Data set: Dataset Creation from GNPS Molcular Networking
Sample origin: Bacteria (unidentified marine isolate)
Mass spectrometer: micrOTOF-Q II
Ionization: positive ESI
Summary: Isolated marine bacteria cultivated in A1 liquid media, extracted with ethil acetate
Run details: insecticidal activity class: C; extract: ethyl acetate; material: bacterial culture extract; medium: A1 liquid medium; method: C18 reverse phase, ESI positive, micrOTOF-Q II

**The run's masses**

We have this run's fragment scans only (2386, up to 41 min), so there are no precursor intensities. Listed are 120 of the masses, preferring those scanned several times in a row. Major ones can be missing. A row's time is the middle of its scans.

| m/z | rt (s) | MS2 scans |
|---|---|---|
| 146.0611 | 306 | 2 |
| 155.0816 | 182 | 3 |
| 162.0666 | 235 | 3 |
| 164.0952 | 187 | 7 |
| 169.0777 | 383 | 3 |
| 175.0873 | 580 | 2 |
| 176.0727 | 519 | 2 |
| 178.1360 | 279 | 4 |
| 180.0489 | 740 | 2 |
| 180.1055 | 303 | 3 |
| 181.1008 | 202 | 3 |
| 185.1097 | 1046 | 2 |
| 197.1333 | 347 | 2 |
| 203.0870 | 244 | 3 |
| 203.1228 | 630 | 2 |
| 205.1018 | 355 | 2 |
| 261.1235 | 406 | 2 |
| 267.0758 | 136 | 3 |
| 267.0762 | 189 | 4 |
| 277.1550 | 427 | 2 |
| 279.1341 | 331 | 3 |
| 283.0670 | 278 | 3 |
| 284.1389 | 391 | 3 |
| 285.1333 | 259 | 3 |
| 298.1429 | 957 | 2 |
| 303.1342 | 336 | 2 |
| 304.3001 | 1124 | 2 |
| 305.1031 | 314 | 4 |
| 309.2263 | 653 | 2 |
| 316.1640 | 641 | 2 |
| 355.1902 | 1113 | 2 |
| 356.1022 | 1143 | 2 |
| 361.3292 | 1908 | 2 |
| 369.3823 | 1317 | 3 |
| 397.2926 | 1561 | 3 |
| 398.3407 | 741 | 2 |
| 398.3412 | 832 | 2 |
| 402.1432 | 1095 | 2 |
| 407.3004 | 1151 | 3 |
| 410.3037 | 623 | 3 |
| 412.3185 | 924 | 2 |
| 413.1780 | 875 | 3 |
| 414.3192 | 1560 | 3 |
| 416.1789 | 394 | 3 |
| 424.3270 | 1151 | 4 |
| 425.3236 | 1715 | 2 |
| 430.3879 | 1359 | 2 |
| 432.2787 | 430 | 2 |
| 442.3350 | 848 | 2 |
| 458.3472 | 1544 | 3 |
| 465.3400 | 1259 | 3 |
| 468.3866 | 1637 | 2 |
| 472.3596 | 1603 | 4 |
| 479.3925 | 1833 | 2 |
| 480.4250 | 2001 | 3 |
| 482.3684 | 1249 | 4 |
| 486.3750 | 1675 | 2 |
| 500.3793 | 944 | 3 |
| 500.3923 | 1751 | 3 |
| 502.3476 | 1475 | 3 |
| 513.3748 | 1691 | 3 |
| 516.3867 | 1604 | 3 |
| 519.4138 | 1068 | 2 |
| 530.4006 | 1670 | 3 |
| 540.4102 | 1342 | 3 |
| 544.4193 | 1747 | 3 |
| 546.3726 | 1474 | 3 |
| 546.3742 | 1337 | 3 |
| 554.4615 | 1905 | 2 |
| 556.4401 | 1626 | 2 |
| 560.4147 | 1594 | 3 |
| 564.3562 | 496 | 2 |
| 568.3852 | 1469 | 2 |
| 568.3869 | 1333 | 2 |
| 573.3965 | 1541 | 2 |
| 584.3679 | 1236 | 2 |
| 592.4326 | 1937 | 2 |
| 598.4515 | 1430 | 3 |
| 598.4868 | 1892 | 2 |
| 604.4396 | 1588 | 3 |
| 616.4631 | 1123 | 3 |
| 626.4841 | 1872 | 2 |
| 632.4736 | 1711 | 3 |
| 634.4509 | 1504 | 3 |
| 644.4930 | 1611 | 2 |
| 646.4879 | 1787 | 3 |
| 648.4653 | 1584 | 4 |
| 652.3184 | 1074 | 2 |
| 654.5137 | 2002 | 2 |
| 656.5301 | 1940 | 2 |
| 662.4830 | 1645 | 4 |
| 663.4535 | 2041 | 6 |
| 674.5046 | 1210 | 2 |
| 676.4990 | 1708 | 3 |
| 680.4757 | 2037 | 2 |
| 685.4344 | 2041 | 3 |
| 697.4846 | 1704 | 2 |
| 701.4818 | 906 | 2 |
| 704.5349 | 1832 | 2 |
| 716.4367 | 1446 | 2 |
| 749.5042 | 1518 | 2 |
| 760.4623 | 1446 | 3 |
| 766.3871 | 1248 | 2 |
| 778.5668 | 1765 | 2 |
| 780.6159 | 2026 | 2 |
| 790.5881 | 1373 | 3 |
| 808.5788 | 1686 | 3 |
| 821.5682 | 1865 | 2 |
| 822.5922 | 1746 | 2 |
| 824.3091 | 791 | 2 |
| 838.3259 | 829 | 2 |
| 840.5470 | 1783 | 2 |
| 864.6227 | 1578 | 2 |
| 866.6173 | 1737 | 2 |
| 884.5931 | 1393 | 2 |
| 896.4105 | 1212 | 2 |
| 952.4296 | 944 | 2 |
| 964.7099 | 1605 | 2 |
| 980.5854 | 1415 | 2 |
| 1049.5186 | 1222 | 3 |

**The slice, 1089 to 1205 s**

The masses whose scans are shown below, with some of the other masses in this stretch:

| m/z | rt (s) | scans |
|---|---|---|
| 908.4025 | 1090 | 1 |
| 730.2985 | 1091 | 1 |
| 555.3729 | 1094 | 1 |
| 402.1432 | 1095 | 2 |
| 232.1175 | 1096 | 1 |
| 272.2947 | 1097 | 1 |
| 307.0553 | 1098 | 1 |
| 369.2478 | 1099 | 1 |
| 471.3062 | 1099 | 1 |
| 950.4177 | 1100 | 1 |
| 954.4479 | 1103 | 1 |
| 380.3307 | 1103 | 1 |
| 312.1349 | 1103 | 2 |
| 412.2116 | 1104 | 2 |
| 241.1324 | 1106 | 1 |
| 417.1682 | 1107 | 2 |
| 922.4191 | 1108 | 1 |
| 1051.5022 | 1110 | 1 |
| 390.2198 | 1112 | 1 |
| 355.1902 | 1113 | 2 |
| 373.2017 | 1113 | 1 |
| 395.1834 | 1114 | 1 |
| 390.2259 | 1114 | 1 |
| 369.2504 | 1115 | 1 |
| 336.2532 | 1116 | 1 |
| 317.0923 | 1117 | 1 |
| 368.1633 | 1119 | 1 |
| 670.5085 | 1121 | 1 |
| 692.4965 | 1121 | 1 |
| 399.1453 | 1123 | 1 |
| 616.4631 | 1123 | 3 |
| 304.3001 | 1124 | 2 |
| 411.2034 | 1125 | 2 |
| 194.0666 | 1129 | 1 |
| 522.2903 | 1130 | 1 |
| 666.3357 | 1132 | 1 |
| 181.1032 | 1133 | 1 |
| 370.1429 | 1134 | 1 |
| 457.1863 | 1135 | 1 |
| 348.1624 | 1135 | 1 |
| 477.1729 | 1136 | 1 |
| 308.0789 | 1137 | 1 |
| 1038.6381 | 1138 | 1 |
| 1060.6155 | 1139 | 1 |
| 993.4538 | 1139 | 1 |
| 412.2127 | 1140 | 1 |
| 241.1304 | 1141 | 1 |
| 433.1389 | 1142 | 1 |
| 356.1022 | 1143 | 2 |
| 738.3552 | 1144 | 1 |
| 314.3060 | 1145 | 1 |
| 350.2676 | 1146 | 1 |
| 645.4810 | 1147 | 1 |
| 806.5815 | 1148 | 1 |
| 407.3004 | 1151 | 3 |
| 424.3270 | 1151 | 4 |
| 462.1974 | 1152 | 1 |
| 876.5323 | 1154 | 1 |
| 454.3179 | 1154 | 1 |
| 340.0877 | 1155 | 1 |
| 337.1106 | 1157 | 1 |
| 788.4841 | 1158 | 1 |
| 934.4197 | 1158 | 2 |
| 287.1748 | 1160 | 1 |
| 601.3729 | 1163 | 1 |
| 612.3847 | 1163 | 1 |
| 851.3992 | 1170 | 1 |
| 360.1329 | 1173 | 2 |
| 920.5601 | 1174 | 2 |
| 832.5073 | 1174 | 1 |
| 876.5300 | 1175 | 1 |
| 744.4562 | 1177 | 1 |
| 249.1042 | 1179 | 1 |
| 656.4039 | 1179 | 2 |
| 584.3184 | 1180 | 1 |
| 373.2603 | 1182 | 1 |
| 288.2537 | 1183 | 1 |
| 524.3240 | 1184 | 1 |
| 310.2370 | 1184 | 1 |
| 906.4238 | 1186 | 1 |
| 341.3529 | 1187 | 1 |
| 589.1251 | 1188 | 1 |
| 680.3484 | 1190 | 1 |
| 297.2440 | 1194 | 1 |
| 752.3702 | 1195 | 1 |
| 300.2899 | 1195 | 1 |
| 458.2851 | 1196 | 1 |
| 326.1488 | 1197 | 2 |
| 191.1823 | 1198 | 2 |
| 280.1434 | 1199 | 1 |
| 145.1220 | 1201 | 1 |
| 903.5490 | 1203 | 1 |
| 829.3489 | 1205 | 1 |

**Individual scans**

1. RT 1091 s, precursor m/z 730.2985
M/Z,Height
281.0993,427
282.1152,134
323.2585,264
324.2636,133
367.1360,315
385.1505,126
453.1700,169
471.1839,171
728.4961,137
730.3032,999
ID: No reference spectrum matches. Formula candidates: C39H44N3O11+ 0.11.

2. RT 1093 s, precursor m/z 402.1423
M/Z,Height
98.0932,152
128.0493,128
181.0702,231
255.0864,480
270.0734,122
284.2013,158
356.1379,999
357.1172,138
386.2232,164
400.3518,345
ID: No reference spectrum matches. No formula scored well. Mass differences fit CH3NO to 357.1172, CH2O2 to 356.1379. Low-mass fragments fit 128.0493 C9H6N+.

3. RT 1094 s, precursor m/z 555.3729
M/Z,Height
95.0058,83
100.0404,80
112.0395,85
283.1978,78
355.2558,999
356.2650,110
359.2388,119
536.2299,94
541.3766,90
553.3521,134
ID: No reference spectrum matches. No formula scored well. Low-mass fragments fit 112.0395 C5H6NO2+, 100.0404 C4H6NO2+.

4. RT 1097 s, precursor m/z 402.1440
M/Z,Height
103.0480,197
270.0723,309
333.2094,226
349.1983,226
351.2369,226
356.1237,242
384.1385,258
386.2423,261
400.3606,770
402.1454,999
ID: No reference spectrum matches. No formula scored well. Low-mass fragments fit 103.0480 C3H7N2O2+.

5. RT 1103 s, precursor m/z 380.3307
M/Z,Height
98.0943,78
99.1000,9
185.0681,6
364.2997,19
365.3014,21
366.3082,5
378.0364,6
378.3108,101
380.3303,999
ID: The ion is C27H42N+. A better scan would help confirm this.

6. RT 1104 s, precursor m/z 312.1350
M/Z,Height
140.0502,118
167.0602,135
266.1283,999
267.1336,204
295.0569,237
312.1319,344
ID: Likely formula C17H17N3O3 ([M+H]+, ion C17H18N3O3+).
Peak assignments:
- 140.0502 C10H6N+
- 167.0602 C11H7N2+
- 266.1283 C16H16N3O+
- 312.1319 C17H18N3O3+ precursor
Possible structures for C17H17N3O3 [M+H]+ (probability):
- 46% CC(C)C(NC(=O)c1cc2c(cn1)[nH]c1ccccc12)C(=O)O
- 54% none of these

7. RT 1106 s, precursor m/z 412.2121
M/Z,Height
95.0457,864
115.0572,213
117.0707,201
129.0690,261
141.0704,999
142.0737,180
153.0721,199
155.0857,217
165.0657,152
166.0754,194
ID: Ion formula probably C24H30NO5+.
Peak assignments:
- 117.0707 C9H9+
- 129.0690 C10H9+
- 141.0704 C11H9+
- 155.0857 C12H11+

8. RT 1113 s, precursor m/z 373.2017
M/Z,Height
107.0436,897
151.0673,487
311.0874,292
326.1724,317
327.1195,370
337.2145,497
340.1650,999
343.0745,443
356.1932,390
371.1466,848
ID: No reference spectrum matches. No formula scored well.

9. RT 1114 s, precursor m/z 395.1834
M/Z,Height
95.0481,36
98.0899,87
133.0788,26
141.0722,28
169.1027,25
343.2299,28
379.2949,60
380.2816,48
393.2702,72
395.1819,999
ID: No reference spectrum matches. No formula scored well.

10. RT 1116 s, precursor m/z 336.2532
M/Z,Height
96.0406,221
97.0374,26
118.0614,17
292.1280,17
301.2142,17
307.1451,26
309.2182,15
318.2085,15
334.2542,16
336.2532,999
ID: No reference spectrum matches. No formula scored well.

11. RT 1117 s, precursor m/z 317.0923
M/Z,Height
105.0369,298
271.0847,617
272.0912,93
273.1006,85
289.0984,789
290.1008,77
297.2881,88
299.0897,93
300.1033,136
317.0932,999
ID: Ion formula probably C19H13N2O3+.
Peak assignments:
- 271.0847 C18H11N2O+
- 273.1006 C18H13N2O+
- 289.0984 C18H13N2O2+
- 317.0932 C19H13N2O3+ precursor

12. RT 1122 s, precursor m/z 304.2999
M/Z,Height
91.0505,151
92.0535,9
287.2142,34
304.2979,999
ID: Ion formula probably C21H38N+.

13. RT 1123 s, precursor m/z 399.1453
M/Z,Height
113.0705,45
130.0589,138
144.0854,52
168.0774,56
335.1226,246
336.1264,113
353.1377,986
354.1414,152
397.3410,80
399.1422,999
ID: Ion formula probably C22H23O7+.
Peak assignments:
- 335.1226 C21H19O4+
- 353.1377 C21H21O5+
- 399.1422 C22H23O7+ precursor

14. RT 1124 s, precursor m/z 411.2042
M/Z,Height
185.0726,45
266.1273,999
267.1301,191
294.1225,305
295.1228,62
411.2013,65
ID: [M+H]+ of C22H26N4O4; probably CC(C)C(NC(=O)C(NC(=O)c1cc2c(cn1)[nH]c1ccccc12)C(C)C)C(=O)O or a near isomer.
Peak assignments:
- 266.1273 C16H16N3O+
- 294.1225 C17H16N3O2+
- 295.1228 C21H15N2+
- 411.2013 C22H27N4O4+ precursor

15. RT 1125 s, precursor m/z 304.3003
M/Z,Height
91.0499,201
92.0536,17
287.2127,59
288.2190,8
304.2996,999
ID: Ion formula probably C21H38N+.

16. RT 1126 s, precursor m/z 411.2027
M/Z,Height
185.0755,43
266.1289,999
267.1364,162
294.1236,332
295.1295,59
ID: [M+H]+ of C22H26N4O4; probably CC(C)C(NC(=O)C(NC(=O)c1cc2c(cn1)[nH]c1ccccc12)C(C)C)C(=O)O or a near isomer. Class: Carboxylic acids and derivatives.
Peak assignments:
- 266.1289 C16H16N3O+
- 267.1364 C18H19O2+
- 294.1236 C17H16N3O2+

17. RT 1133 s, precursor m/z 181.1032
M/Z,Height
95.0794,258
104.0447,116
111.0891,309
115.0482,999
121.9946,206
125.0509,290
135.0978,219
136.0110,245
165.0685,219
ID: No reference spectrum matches. No formula scored well. Mass differences fit CH2O2 to 135.0978.

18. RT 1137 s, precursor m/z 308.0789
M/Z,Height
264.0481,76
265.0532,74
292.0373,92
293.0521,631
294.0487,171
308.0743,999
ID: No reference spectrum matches. Formula candidates: C14H14NO7+ 0.12.

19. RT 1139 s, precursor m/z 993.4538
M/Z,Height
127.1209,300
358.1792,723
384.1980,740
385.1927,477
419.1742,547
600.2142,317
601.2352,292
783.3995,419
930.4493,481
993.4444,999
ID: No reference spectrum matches. No formula scored well. Low-mass fragments fit 127.1209 C7H15N2+.

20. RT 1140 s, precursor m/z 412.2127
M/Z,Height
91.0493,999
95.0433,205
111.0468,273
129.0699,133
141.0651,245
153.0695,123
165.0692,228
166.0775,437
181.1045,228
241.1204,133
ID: Ion formula probably C24H30NO5+. Much of the strong signal is not assigned to this ion.

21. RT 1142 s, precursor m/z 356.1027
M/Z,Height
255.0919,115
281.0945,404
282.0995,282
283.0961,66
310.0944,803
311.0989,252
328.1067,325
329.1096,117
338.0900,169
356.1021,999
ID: Likely formula C21H13N3O3 ([M+H]+, ion C21H14N3O3+).
Peak assignments:
- 255.0919 C18H11N2+
- 282.0995 C19H12N3+
- 310.0944 C20H12N3O+
- 328.1067 C20H14N3O2+
- 338.0900 C21H12N3O2+
- 356.1021 C21H14N3O3+ precursor
Possible structures for C21H13N3O3 [M+H]+ (probability):
- 33% O=C(O)c1cc2c([nH]c3ccccc32)c(=O)c(-c2c[nH]c3ccccc23)n1
- 4% Pityriacitrin B, O=C(O)c1cc2c([nH]c3ccccc32)c(C(=O)c2c[nH]c3ccccc23)n1
- 63% none of these

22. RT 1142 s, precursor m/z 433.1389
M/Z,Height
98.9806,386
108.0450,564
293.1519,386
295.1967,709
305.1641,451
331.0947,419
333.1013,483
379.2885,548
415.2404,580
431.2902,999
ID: Ion formula probably C24H26KO5+. This ion alone may not settle the call. Much of the strong signal is not assigned to this ion.

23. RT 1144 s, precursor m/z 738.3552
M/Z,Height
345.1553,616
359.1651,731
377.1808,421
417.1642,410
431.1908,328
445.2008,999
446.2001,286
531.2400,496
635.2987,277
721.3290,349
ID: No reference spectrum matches. Formula candidates: C33H56NO17+ 0.50; C46H48N3O6+ 0.10. Mass differences fit NH3 to 721.3290.

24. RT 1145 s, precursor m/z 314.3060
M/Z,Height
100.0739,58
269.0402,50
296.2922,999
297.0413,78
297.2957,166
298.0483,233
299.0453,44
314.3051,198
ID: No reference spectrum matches. Formula candidates: C19H40NO2+ 0.89. The first would be C19H39NO2 as [M+H]+. Under C19H40NO2+: assigned product ions: 296.2922 C19H38NO+, 100.0739 C5H10NO+. Mass differences fit H2O to 296.2922.

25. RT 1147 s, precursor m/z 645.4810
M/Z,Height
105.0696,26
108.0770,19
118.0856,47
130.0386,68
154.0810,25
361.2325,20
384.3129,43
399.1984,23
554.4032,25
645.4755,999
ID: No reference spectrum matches. No formula scored well. Low-mass fragments fit 118.0856 C5H12NO2+.

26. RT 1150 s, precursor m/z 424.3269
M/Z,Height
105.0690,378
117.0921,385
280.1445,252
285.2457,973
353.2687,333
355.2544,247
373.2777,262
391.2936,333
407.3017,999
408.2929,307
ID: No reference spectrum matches. No formula scored well. Mass differences fit NH3 to 407.3017. Low-mass fragments fit 117.0921 C6H13O2+.

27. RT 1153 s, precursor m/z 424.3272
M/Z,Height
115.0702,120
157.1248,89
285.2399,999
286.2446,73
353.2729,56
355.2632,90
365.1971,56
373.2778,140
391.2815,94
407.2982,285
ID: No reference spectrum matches. No formula scored well. Mass differences fit NH3 to 407.2982.

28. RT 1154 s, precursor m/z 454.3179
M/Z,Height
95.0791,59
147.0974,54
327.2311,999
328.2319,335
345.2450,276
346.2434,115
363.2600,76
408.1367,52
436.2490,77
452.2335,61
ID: Ion formula probably C25H44NO6+.
Peak assignments:
- 327.2311 C22H31O2+

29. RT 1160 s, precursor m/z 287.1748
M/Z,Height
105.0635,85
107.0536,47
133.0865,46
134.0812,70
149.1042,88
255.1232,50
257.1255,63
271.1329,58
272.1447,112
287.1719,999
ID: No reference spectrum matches. No formula scored well. Low-mass fragments fit 105.0635 C3H9N2O2+.

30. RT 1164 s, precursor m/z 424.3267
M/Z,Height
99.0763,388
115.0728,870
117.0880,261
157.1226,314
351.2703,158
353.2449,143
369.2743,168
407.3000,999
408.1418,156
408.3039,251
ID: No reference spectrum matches. No formula scored well. Mass differences fit NH3 to 407.3000.

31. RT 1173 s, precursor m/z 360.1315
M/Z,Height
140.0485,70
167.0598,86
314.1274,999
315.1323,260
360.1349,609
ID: Tentatively O=C(NC(Cc1ccccc1)C(=O)O)c1nccc2c1[nH]c1ccccc12 (C21H17N3O3, [M+H]+).
Peak assignments:
- 140.0485 C10H6N+
- 167.0598 C11H7N2+
- 314.1274 C20H16N3O+
- 360.1349 C21H18N3O3+ precursor
Possible structures for C21H17N3O3 [M+H]+ (probability):
- 65% O=C(NC(Cc1ccccc1)C(=O)O)c1nccc2c1[nH]c1ccccc12
- 4% O=C(NC(Cc1ccccc1)C(=O)O)c1cc2c(cn1)[nH]c1ccccc12
- 31% none of these

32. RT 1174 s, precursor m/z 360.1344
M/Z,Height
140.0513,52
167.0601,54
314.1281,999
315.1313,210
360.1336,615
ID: Tentatively O=C(NC(Cc1ccccc1)C(=O)O)c1nccc2c1[nH]c1ccccc12 (C21H17N3O3, [M+H]+).
Peak assignments:
- 167.0601 C11H7N2+
- 314.1281 C20H16N3O+
- 360.1336 C21H18N3O3+ precursor
Possible structures for C21H17N3O3 [M+H]+ (probability):
- 65% O=C(NC(Cc1ccccc1)C(=O)O)c1nccc2c1[nH]c1ccccc12
- 4% O=C(NC(Cc1ccccc1)C(=O)O)c1cc2c(cn1)[nH]c1ccccc12
- 31% none of these

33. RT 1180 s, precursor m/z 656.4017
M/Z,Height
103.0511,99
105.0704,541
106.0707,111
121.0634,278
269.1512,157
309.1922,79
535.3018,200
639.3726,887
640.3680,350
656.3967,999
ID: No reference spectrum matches. No formula scored well. Mass differences fit NH3 to 639.3726.

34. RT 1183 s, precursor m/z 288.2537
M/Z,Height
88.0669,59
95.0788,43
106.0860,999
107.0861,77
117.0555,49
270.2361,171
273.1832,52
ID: Tentatively Lauryl diethanolamide, CCCCCCCCCCCC(=O)N(CCO)CCO or a related isomer (C16H33NO3, [M+H]+).
Peak assignments:
- 106.0860 C4H12NO2+
- 107.0861 C8H11+
- 117.0555 C5H9O3+

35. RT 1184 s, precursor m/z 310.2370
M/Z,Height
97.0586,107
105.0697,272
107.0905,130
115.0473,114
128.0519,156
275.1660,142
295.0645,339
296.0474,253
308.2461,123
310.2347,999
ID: Comes out with scan 34, and the two masses fit one molecule, C16H33NO3, as [M+H]+ there and [M+Na]+ here. The ion is then C16H33NNaO3+.

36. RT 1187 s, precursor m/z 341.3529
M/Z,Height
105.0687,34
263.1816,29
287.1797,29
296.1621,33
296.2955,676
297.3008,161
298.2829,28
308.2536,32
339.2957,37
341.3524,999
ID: Tentatively N-[3-(dimethylamino)propyl]hexadecanamide, CCCCCCCCCCCCCCCC(=O)NCCCN(C)C or a related isomer (C21H44N2O, [M+H]+). A better scan would help confirm this.
Peak assignments:
- 105.0687 C8H9+
- 296.2955 C19H38NO+
- 341.3524 C21H45N2O+ precursor

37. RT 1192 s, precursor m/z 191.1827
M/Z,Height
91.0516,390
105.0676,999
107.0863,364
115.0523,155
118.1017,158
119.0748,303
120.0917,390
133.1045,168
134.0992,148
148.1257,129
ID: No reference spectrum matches. No formula scored well.

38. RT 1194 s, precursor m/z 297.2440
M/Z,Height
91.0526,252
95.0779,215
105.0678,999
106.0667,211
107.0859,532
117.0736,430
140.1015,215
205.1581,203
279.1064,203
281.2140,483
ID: Ion formula probably C18H33O3+. Much of the strong signal is not assigned to this ion.

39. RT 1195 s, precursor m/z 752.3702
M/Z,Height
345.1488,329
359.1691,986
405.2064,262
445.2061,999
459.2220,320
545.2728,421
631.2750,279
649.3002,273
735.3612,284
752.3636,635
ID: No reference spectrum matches. Formula candidates: C34H58NO17+ 0.28.

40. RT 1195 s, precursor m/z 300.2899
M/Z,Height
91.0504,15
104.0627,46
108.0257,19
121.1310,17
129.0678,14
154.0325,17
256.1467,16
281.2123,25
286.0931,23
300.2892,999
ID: Ion formula probably C18H38NO2+.

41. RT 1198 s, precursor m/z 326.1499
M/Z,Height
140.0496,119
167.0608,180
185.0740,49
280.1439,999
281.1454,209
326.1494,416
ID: Likely formula C18H19N3O3 ([M+H]+, ion C18H20N3O3+).
Peak assignments:
- 140.0496 C10H6N+
- 167.0608 C11H7N2+
- 280.1439 C17H18N3O+
- 326.1494 C18H20N3O3+ precursor
Possible structures for C18H19N3O3 [M+H]+ (probability):
- 9% CC(C)CC(NC(=O)c1cc2c(cn1)[nH]c1ccccc12)C(=O)O
- 5% CCC(C)C(NC(=O)c1cc2c(cn1)[nH]c1ccccc12)C(=O)O
- 86% none of these

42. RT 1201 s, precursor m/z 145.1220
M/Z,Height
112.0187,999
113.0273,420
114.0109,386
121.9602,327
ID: Likely formula C8H16O2 ([M+H]+, ion C8H17O2+). Much of the strong signal is not assigned to this ion.

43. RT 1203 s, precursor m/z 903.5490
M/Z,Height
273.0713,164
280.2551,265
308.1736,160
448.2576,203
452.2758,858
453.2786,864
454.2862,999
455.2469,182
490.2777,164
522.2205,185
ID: Probably LPE 16:1, C21H42NO7P, as [2M+H]+. This ion alone may not settle the call.

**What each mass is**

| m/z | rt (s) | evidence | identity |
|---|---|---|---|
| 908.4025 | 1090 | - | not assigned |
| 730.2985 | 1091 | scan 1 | not assigned |
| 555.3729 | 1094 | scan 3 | not assigned |
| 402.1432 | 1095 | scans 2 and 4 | not assigned |
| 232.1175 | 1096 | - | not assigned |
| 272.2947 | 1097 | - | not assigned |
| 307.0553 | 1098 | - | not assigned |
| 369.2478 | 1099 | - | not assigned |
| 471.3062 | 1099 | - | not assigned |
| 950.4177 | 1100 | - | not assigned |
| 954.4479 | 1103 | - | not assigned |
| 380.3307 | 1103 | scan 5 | probably C27H42N+ |
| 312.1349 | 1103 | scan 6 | probably C17H17N3O3 [M+H]+ |
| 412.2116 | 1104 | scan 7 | tentatively C24H30NO5+ |
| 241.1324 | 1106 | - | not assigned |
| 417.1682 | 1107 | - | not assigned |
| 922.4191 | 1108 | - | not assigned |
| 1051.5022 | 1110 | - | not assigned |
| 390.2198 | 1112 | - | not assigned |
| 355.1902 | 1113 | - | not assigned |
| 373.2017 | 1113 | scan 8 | not assigned |
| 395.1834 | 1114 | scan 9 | not assigned |
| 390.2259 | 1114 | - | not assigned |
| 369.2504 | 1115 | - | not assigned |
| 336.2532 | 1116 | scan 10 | not assigned |
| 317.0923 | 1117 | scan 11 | tentatively C19H13N2O3+ |
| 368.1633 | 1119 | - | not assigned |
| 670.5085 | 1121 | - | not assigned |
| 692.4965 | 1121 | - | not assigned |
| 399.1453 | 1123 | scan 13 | tentatively C22H23O7+ |
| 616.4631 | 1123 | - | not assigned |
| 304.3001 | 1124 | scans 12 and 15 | tentatively C21H38N+ |
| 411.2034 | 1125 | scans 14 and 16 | likely CC(C)C(NC(=O)C(NC(=O)c1cc2c(cn1)[nH]c1ccccc12)C(C)C)C(=O)O or an isomer, C22H26N4O4 [M+H]+ |
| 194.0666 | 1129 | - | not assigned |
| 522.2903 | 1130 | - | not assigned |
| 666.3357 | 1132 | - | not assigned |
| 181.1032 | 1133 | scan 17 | not assigned |
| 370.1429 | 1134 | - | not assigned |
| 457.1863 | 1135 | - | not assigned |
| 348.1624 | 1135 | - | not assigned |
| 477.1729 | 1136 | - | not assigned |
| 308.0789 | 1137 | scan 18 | not assigned |
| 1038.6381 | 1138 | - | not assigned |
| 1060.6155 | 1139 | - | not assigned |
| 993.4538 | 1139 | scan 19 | not assigned |
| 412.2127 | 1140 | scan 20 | tentatively C24H30NO5+ (the spectrum may be mixed) |
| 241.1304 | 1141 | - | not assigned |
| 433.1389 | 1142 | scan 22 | tentatively C24H26KO5+ (the spectrum may be mixed) |
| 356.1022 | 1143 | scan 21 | probably C21H13N3O3 [M+H]+ |
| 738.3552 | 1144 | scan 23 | not assigned |
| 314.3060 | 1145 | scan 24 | not assigned |
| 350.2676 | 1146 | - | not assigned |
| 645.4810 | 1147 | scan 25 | not assigned |
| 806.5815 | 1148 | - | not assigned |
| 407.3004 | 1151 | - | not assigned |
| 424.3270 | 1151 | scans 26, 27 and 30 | not assigned |
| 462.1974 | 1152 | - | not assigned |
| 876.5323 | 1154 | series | probably an ethoxylated polymer, in a series 44.026 Da apart in neutral mass |
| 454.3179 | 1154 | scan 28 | tentatively C25H44NO6+ |
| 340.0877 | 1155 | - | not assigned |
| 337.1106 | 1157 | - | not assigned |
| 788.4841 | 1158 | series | probably an ethoxylated polymer, in a series 44.026 Da apart in neutral mass |
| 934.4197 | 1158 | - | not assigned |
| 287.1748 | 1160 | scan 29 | not assigned |
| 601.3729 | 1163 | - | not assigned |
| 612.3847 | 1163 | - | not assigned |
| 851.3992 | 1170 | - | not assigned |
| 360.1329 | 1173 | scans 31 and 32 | tentatively O=C(NC(Cc1ccccc1)C(=O)O)c1nccc2c1[nH]c1ccccc12, C21H17N3O3 [M+H]+ |
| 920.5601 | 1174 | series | probably an ethoxylated polymer, in a series 44.026 Da apart in neutral mass |
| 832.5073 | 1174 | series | probably an ethoxylated polymer, in a series 44.026 Da apart in neutral mass |
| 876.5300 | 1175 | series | probably an ethoxylated polymer, in a series 44.026 Da apart in neutral mass |
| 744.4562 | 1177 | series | probably an ethoxylated polymer, in a series 44.026 Da apart in neutral mass |
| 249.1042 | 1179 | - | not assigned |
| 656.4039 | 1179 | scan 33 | not assigned |
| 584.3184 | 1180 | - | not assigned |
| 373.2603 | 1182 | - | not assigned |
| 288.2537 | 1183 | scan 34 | tentatively Lauryl diethanolamide or an isomer, C16H33NO3 [M+H]+, usually a lab contaminant |
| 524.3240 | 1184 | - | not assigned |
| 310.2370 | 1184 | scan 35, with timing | probably [M+Na]+ of the molecule that gives 288.2537 (tentatively Lauryl diethanolamide or an isomer), usually a lab contaminant |
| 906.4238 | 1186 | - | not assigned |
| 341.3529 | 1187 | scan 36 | tentatively N-[3-(dimethylamino)propyl]hexadecanamide or an isomer, C21H44N2O [M+H]+, usually a lab contaminant |
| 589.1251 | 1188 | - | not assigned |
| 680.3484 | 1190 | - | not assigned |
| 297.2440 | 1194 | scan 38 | tentatively C18H33O3+ (the spectrum may be mixed) |
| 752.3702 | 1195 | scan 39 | not assigned |
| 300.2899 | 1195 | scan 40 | tentatively C18H38NO2+ |
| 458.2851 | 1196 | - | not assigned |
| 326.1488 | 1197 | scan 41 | probably C18H19N3O3 [M+H]+ |
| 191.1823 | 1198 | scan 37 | not assigned |
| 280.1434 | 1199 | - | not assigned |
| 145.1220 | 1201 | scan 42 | probably C8H16O2 [M+H]+ (the spectrum may be mixed) |
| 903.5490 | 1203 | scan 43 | likely LPE 16:1, C21H42NO7P [2M+H]+ |
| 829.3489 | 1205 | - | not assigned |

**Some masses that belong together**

- At 1183 s, 2 masses probably come from one molecule, tentatively Lauryl diethanolamide or an isomer (C16H33NO3), usually a lab contaminant: 288.2537 [M+H]+ and 310.2370 [M+Na]+.